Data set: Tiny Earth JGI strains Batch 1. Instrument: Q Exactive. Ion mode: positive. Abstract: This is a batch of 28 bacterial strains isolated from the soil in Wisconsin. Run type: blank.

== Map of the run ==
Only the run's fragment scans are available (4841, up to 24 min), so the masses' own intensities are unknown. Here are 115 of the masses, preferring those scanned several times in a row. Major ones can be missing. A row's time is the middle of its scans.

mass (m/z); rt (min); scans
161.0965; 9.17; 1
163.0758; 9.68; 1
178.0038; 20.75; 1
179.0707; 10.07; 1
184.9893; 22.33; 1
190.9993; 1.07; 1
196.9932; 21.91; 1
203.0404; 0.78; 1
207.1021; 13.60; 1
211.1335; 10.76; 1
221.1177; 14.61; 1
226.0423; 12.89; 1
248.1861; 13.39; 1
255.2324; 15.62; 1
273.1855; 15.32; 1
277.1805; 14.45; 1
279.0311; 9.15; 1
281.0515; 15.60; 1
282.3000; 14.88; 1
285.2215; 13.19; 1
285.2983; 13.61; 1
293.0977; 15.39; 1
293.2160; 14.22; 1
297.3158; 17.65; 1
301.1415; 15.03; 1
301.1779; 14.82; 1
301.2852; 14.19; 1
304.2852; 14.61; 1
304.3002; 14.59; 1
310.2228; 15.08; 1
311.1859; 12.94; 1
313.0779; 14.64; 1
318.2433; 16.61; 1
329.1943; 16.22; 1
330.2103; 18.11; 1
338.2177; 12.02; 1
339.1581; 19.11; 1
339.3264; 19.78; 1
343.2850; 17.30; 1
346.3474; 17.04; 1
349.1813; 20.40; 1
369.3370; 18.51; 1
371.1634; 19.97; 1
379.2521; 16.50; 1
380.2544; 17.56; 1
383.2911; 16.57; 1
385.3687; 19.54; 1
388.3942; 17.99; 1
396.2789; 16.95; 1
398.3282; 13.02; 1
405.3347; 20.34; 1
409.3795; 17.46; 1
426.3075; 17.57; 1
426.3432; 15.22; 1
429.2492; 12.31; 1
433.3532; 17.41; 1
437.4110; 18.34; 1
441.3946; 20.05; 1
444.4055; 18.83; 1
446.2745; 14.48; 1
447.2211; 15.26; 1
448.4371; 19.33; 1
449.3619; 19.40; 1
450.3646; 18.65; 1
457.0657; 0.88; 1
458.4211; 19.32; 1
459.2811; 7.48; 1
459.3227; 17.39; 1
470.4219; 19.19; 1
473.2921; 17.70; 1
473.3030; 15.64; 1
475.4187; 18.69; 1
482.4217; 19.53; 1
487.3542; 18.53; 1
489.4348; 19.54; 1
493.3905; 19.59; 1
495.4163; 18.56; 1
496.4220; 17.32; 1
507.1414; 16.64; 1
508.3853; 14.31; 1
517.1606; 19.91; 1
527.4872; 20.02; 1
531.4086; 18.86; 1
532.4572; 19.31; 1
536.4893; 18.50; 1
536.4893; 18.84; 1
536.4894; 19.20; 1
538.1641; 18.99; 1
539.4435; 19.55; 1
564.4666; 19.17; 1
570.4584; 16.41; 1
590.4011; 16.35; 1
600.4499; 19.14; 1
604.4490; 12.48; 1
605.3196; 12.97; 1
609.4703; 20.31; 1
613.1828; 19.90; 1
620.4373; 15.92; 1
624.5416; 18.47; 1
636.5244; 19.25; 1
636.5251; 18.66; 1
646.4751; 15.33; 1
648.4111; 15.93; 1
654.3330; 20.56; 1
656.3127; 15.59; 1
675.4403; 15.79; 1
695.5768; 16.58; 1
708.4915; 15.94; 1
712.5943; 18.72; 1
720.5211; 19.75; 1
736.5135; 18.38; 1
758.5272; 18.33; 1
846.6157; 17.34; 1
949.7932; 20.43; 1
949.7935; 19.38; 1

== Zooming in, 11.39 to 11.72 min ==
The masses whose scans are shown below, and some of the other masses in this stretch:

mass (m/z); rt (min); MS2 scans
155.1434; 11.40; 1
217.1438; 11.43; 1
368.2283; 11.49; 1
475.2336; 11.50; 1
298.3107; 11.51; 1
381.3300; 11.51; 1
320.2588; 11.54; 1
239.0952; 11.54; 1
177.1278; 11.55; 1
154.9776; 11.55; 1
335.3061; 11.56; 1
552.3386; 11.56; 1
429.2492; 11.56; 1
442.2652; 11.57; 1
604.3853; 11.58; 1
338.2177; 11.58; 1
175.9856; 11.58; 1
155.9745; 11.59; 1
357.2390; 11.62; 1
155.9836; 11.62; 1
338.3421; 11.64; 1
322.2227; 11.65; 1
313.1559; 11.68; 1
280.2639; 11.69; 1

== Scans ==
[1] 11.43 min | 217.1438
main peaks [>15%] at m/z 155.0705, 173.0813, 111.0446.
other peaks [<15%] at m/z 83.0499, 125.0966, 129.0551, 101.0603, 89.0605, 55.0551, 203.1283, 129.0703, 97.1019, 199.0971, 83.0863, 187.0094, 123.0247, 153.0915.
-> Ion C11H21O4+, likely [M+H]+ of C11H20O4; structure open.
Fragment ions: 55.0551 C4H7+ (loss of C7H14O4); 83.0499 C5H7O+ (loss of C6H14O3); 83.0863 C6H11+ (loss of C5H10O4); 89.0605 C4H9O2+ (loss of C7H12O2); 97.1019 C7H13+ (loss of C4H8O4); 101.0603 C5H9O2+ (loss of C6H12O2); 111.0446 C6H7O2+; 125.0966 C8H13O+ (loss of C3H8O3); 129.0551 C6H9O3+ (loss of C5H12O); 129.0703 C10H9+; 155.0705 C8H11O3+; 173.0813 C8H13O4+ (loss of C3H8); 203.1283 C10H19O4+ (loss of CH2)

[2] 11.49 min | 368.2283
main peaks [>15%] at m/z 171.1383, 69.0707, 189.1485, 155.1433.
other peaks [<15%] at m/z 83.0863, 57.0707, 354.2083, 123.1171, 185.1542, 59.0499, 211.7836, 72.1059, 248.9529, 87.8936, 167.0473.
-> Ion C16H34NO8+, likely [M+NH4]+ of C16H30O8; structure open.
Fragment ions: 57.0707 C4H9+; 69.0707 C5H9+; 83.0863 C6H11+; 123.1171 C9H15+; 155.1433 C10H19O+; 171.1383 C10H19O2+ (loss of C6H15NO6); 189.1485 C10H21O3+ (loss of C6H13NO5)

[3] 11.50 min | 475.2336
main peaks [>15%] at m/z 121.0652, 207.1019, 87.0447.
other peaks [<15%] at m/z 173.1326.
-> Best ion formula, uncertain: C26H35O8+.
Structure candidates for C26H34O8 [M+H]+, most likely first: Cc1cc(CCC(=O)OCCOCCOCCOC(=O)CCc2ccc(O)c(C)c2)ccc1O 22%; COc1ccc(CCC(=O)OCCOCCOCCOC(=O)CCc2ccc(OC)cc2)cc1 (in silico) 5%; other 73%
Fragment ions: 87.0447 C4H7O2+; 121.0652 C8H9O+; 207.1019 C12H15O3+

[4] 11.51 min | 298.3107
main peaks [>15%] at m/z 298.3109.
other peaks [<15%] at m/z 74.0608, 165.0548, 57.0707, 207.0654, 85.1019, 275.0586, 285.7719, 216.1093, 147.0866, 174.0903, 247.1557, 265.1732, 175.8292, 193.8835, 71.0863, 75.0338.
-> Ion C19H40NO+, likely [M+H]+ of C19H39NO; structure open.
Fragment ions: 57.0707 C4H9+; 71.0863 C5H11+; 74.0608 C3H8NO+; 85.1019 C6H13+; 298.3109 C19H40NO+ (precursor)

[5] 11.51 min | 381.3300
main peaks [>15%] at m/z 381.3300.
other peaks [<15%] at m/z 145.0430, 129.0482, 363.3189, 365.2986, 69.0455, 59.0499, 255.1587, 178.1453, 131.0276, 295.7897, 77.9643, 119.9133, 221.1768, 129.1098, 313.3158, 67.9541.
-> Fragments with one fitting formula: 69.0455 C3H5N2+, 59.0499 C3H7O+. No formula scored well. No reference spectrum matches.

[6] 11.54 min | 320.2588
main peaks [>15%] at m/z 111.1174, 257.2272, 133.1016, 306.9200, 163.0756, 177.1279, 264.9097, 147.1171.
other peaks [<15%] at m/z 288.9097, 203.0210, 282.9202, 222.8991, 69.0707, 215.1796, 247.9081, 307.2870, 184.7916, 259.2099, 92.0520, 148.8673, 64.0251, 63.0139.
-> Ion C20H34NO2+, likely [M+NH4]+ of C20H30O2; structure open.
Fragment ions: 69.0707 C5H9+; 111.1174 C8H15+; 133.1016 C10H13+ (loss of C10H21NO2); 147.1171 C11H15+ (loss of C9H19NO2); 163.0756 C10H11O2+ (loss of C10H23N); 177.1279 C12H17O+ (loss of C8H17NO); 215.1796 C16H23+ (loss of C4H11NO2); 257.2272 C19H29+ (loss of CH5NO2)

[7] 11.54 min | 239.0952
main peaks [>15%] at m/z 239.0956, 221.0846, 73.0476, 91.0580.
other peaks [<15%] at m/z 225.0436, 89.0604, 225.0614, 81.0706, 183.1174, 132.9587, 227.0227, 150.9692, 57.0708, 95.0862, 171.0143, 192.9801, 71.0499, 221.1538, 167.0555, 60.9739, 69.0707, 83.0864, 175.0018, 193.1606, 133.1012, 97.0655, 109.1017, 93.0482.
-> Reads as siloxane background ion.

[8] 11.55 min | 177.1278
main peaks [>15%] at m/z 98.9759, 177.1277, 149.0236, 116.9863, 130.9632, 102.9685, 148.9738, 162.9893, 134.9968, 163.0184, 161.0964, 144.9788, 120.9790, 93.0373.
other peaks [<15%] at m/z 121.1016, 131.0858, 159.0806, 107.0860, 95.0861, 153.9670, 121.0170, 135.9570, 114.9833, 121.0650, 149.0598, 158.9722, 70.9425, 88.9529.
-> Best ion formula, uncertain: C12H17O+. Much of the strong signal is not assigned to this ion.

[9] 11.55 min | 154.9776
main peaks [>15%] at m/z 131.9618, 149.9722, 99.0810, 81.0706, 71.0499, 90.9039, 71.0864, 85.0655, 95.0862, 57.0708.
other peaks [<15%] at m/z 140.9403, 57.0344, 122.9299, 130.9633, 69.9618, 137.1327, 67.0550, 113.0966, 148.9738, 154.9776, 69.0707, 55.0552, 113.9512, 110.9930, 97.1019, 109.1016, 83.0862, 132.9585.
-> No formula scored well. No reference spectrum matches.

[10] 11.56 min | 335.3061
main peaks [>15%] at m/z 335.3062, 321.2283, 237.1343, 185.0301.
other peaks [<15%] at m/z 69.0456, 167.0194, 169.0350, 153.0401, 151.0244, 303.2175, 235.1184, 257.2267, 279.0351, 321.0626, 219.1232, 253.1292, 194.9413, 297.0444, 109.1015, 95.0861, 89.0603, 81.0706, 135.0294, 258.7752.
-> Fragments with one fitting formula: 109.1015 C8H13+, 69.0456 C3H5N2+. No formula scored well. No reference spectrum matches.

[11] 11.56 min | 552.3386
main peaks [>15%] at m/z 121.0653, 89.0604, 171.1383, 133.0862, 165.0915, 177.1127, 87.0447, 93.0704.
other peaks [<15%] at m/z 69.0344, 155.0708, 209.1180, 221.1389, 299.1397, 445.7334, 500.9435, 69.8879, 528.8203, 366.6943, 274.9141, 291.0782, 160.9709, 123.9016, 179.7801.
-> [M+NH4]+ of C26H46O11, probably OCCOCCOCCOCCOCCOCCOCCOCCOCCOCCOc1ccccc1. Likely class: Phenol ethers.
Structure candidates for C26H46O11 [M+NH4]+, most likely first: OCCOCCOCCOCCOCCOCCOCCOCCOCCOCCOc1ccccc1 71%; other 29%
Fragment ions: 69.0344 C4H5O+; 87.0447 C4H7O2+; 89.0604 C4H9O2+; 93.0704 C7H9+; 121.0653 C8H9O+; 133.0862 C6H13O3+; 155.0708 C8H11O3+; 165.0915 C10H13O2+; 171.1383 C10H19O2+; 177.1127 C8H17O4+; 209.1180 C12H17O3+; 221.1389 C10H21O5+

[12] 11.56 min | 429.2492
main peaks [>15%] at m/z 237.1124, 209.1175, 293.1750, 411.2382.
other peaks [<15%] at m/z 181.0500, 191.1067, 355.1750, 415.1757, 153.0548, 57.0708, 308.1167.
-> The ion is C22H37O8+.
Fragment ions: 57.0708 C4H9+; 153.0548 C8H9O3+; 181.0500 C9H9O4+; 191.1067 C12H15O2+; 209.1175 C12H17O3+; 237.1124 C13H17O4+ (loss of C9H20O4); 293.1750 C17H25O4+ (loss of C5H12O4); 411.2382 C22H35O7+ (loss of H2O)

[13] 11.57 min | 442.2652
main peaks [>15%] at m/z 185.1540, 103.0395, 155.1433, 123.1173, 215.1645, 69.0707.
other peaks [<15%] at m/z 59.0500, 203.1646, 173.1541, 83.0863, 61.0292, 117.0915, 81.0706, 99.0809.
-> Ion C19H40NO10+, likely [M+NH4]+ of C19H36O10; structure open.
Fragment ions: 59.0500 C3H7O+; 61.0292 C2H5O2+; 69.0707 C5H9+; 81.0706 C6H9+; 83.0863 C6H11+; 99.0809 C6H11O+; 103.0395 C4H7O3+; 117.0915 C6H13O2+; 123.1173 C9H15+; 155.1433 C10H19O+; 173.1541 C10H21O2+; 185.1540 C11H21O2+; 203.1646 C11H23O3+; 215.1645 C12H23O3+

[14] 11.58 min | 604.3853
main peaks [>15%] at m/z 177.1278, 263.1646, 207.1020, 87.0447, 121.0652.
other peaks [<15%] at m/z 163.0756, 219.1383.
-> [M+NH4]+ of C34H50O8, probably Cc1cc(CCC(=O)OCCOCCOCCOC(=O)CCc2cc(C)c(O)c(C(C)(C)C)c2)cc(C(C)(C)C)c1O.
Structure candidates for C34H50O8 [M+NH4]+, most likely first: Cc1cc(CCC(=O)OCCOCCOCCOC(=O)CCc2cc(C)c(O)c(C(C)(C)C)c2)cc(C(C)(C)C)c1O 73%; other 27%
Fragment ions: 87.0447 C4H7O2+; 121.0652 C8H9O+; 163.0756 C10H11O2+; 177.1278 C12H17O+; 207.1020 C12H15O3+; 219.1383 C14H19O2+; 263.1646 C16H23O3+

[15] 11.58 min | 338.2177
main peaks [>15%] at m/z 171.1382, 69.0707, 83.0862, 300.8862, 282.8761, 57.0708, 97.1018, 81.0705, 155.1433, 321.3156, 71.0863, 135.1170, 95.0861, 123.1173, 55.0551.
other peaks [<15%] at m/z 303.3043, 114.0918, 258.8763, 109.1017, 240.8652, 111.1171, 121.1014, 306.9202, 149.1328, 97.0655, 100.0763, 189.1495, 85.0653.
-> Candidate ion formulas, none certain: C15H32NO7+ 0.66. Under C15H32NO7+: assigned product ions: 189.1495 C10H21O3+, 171.1382 C10H19O2+, 155.1433 C10H19O+, 149.1328 C11H17+, 135.1170 C10H15+, 123.1173 C9H15+, 121.1014 C9H13+, 111.1171 C8H15+, 109.1017 C8H13+, 97.1018 C7H13+, 97.0655 C6H9O+, 95.0861 C7H11+, 85.0653 C5H9O+, 83.0862 C6H11+, 81.0705 C6H9+, 71.0863 C5H11+, 69.0707 C5H9+, 57.0708 C4H9+, 55.0551 C4H7+. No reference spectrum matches.

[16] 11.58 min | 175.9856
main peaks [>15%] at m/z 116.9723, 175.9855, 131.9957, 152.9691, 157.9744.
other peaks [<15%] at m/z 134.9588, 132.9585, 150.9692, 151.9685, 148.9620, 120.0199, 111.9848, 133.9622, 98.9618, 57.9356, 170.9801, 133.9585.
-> Reads as inorganic or metal-containing ion.

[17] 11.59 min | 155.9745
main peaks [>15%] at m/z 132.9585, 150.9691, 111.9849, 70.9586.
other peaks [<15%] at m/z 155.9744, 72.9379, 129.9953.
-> Reads as inorganic or metal-containing ion.

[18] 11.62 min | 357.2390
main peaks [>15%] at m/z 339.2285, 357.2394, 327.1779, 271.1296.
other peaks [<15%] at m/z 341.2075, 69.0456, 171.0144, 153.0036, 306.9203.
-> Ion C18H33N2O5+; neutral C18H32N2O5, RDBE 4; structure open.
Fragment ions: 69.0456 C3H5N2+; 271.1296 C12H19N2O5+ (loss of C6H14); 339.2285 C18H31N2O4+ (loss of H2O); 341.2075 C17H29N2O5+ (loss of CH4); 357.2394 C18H33N2O5+ (precursor)

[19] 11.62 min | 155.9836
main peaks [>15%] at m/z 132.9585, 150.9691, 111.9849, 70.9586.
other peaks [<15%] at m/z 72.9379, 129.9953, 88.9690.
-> Reads as inorganic or metal-containing ion.

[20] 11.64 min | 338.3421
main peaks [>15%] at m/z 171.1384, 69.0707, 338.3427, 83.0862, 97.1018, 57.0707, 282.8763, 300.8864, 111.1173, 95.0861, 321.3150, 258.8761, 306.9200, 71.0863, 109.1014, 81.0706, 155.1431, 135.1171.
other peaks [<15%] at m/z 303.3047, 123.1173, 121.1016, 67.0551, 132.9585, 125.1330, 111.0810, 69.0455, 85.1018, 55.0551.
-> The ion is C22H44NO+.
Fragment ions: 55.0551 C4H7+; 57.0707 C4H9+; 67.0551 C5H7+; 69.0707 C5H9+; 71.0863 C5H11+; 81.0706 C6H9+; 83.0862 C6H11+; 85.1018 C6H13+; 95.0861 C7H11+; 97.1018 C7H13+; 109.1014 C8H13+; 111.0810 C7H11O+; 111.1173 C8H15+; 121.1016 C9H13+; 123.1173 C9H15+; 125.1330 C9H17+; 135.1171 C10H15+; 155.1431 C10H19O+ (loss of C12H25N); 338.3427 C22H44NO+ (precursor)

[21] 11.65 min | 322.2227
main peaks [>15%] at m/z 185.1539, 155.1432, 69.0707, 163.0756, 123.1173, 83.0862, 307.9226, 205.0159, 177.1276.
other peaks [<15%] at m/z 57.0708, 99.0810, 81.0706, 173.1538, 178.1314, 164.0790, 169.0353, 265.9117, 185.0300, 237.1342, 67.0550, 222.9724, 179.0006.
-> Ion C15H32NO6+, likely [M+NH4]+ of C15H28O6; structure open.
Structure candidates for C15H28O6 [M+NH4]+, most likely first: 9-(acetyloxymethoxy)nonoxymethyl acetate, CC(=O)OCOCCCCCCCCCOCOC(C)=O 15%; other 85%
Fragment ions: 57.0708 C4H9+; 69.0707 C5H9+; 81.0706 C6H9+; 83.0862 C6H11+; 99.0810 C6H11O+; 123.1173 C9H15+; 155.1432 C10H19O+ (loss of C5H13NO5); 163.0756 C10H11O2+; 173.1538 C10H21O2+ (loss of C5H11NO4); 177.1276 C12H17O+; 185.1539 C11H21O2+ (loss of C4H11NO4)

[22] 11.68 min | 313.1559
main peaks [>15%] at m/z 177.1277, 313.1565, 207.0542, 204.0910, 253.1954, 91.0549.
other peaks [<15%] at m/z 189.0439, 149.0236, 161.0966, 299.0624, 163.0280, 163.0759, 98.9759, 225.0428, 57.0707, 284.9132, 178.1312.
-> Fragments with one fitting formula: 91.0549 C7H7+, 57.0707 C4H9+. Possible markers: 91.0549 (benzyl or tropylium). No formula scored well. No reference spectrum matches.

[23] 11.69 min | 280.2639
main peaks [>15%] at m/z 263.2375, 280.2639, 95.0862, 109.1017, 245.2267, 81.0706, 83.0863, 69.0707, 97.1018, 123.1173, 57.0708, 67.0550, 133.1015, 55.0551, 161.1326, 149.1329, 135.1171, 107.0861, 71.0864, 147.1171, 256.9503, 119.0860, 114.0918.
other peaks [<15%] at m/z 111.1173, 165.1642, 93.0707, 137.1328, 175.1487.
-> Probably FA 18:1;O amide, C18H35NO2, as [M+H-H2O]+.
Fragment ions: 55.0551 C4H7+; 57.0708 C4H9+; 67.0550 C5H7+; 69.0707 C5H9+; 71.0864 C5H11+; 81.0706 C6H9+ (loss of C12H25NO); 83.0863 C6H11+ (loss of C12H23NO); 93.0707 C7H9+ (loss of C11H25NO); 95.0862 C7H11+ (loss of C11H23NO); 97.1018 C7H13+ (loss of C11H21NO); 107.0861 C8H11+ (loss of C10H23NO); 109.1017 C8H13+ (loss of C10H21NO); 111.1173 C8H15+ (loss of C10H19NO); 114.0918 C6H12NO+ (loss of C12H22); 119.0860 C9H11+; 123.1173 C9H15+ (loss of C9H19NO); 133.1015 C10H13+; 135.1171 C10H15+ (loss of C8H19NO); 137.1328 C10H17+ (loss of C8H17NO); 147.1171 C11H15+; 149.1329 C11H17+ (loss of C7H17NO); 165.1642 C12H21+ (loss of C6H13NO); 245.2267 C18H29+ (loss of H2O + NH3); 263.2375 C18H31O+ (loss of NH3); 280.2639 C18H34NO+ (precursor)

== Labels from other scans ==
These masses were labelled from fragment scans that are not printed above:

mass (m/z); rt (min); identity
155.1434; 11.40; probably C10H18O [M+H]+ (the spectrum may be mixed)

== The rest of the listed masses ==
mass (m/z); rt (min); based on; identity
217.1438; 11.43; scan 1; probably C11H20O4 [M+H]+
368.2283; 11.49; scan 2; probably C16H30O8 [M+NH4]+
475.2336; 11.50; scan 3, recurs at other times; tentatively C26H35O8+ (perhaps background, or a peak's tail)
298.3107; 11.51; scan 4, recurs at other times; probably C19H39NO [M+H]+ (perhaps background, or a peak's tail)
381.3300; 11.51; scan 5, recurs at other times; unknown (perhaps background, or a peak's tail)
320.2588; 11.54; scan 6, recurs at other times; probably C20H30O2 [M+NH4]+ (perhaps background, or a peak's tail)
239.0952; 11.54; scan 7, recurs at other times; probably a siloxane background ion (perhaps background, or a peak's tail)
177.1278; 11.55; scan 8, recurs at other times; tentatively C12H17O+ (the spectrum may be mixed) (perhaps background, or a peak's tail)
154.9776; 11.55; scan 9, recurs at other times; unknown (perhaps background, or a peak's tail)
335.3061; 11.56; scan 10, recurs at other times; unknown (perhaps background, or a peak's tail)
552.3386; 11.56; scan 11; likely OCCOCCOCCOCCOCCOCCOCCOCCOCCOCCOc1ccccc1, C26H46O11 [M+NH4]+, usually a lab contaminant
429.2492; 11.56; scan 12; C22H37O8+
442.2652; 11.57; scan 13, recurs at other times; probably C19H36O10 [M+NH4]+ (perhaps background, or a peak's tail)
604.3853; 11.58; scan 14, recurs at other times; likely Cc1cc(CCC(=O)OCCOCCOCCOC(=O)CCc2cc(C)c(O)c(C(C)(C)C)c2)cc(C(C)(C)C)c1O, C34H50O8 [M+NH4]+, usually a lab contaminant (perhaps background, or a peak's tail)
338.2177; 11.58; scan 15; unknown
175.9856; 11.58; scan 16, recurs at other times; probably an inorganic or metal-containing ion (perhaps background, or a peak's tail)
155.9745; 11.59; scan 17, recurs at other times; probably an inorganic or metal-containing ion (perhaps background, or a peak's tail)
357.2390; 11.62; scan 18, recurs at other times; C18H33N2O5+ (perhaps background, or a peak's tail)
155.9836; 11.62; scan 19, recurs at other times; probably an inorganic or metal-containing ion (perhaps background, or a peak's tail)
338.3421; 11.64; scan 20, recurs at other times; C22H44NO+ (perhaps background, or a peak's tail)
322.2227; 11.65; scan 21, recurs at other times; probably C15H28O6 [M+NH4]+ (perhaps background, or a peak's tail)
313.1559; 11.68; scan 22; unknown
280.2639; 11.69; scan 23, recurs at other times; likely FA 18:1;O amide, C18H35NO2 [M+H-H2O]+, usually a lab contaminant (perhaps background, or a peak's tail)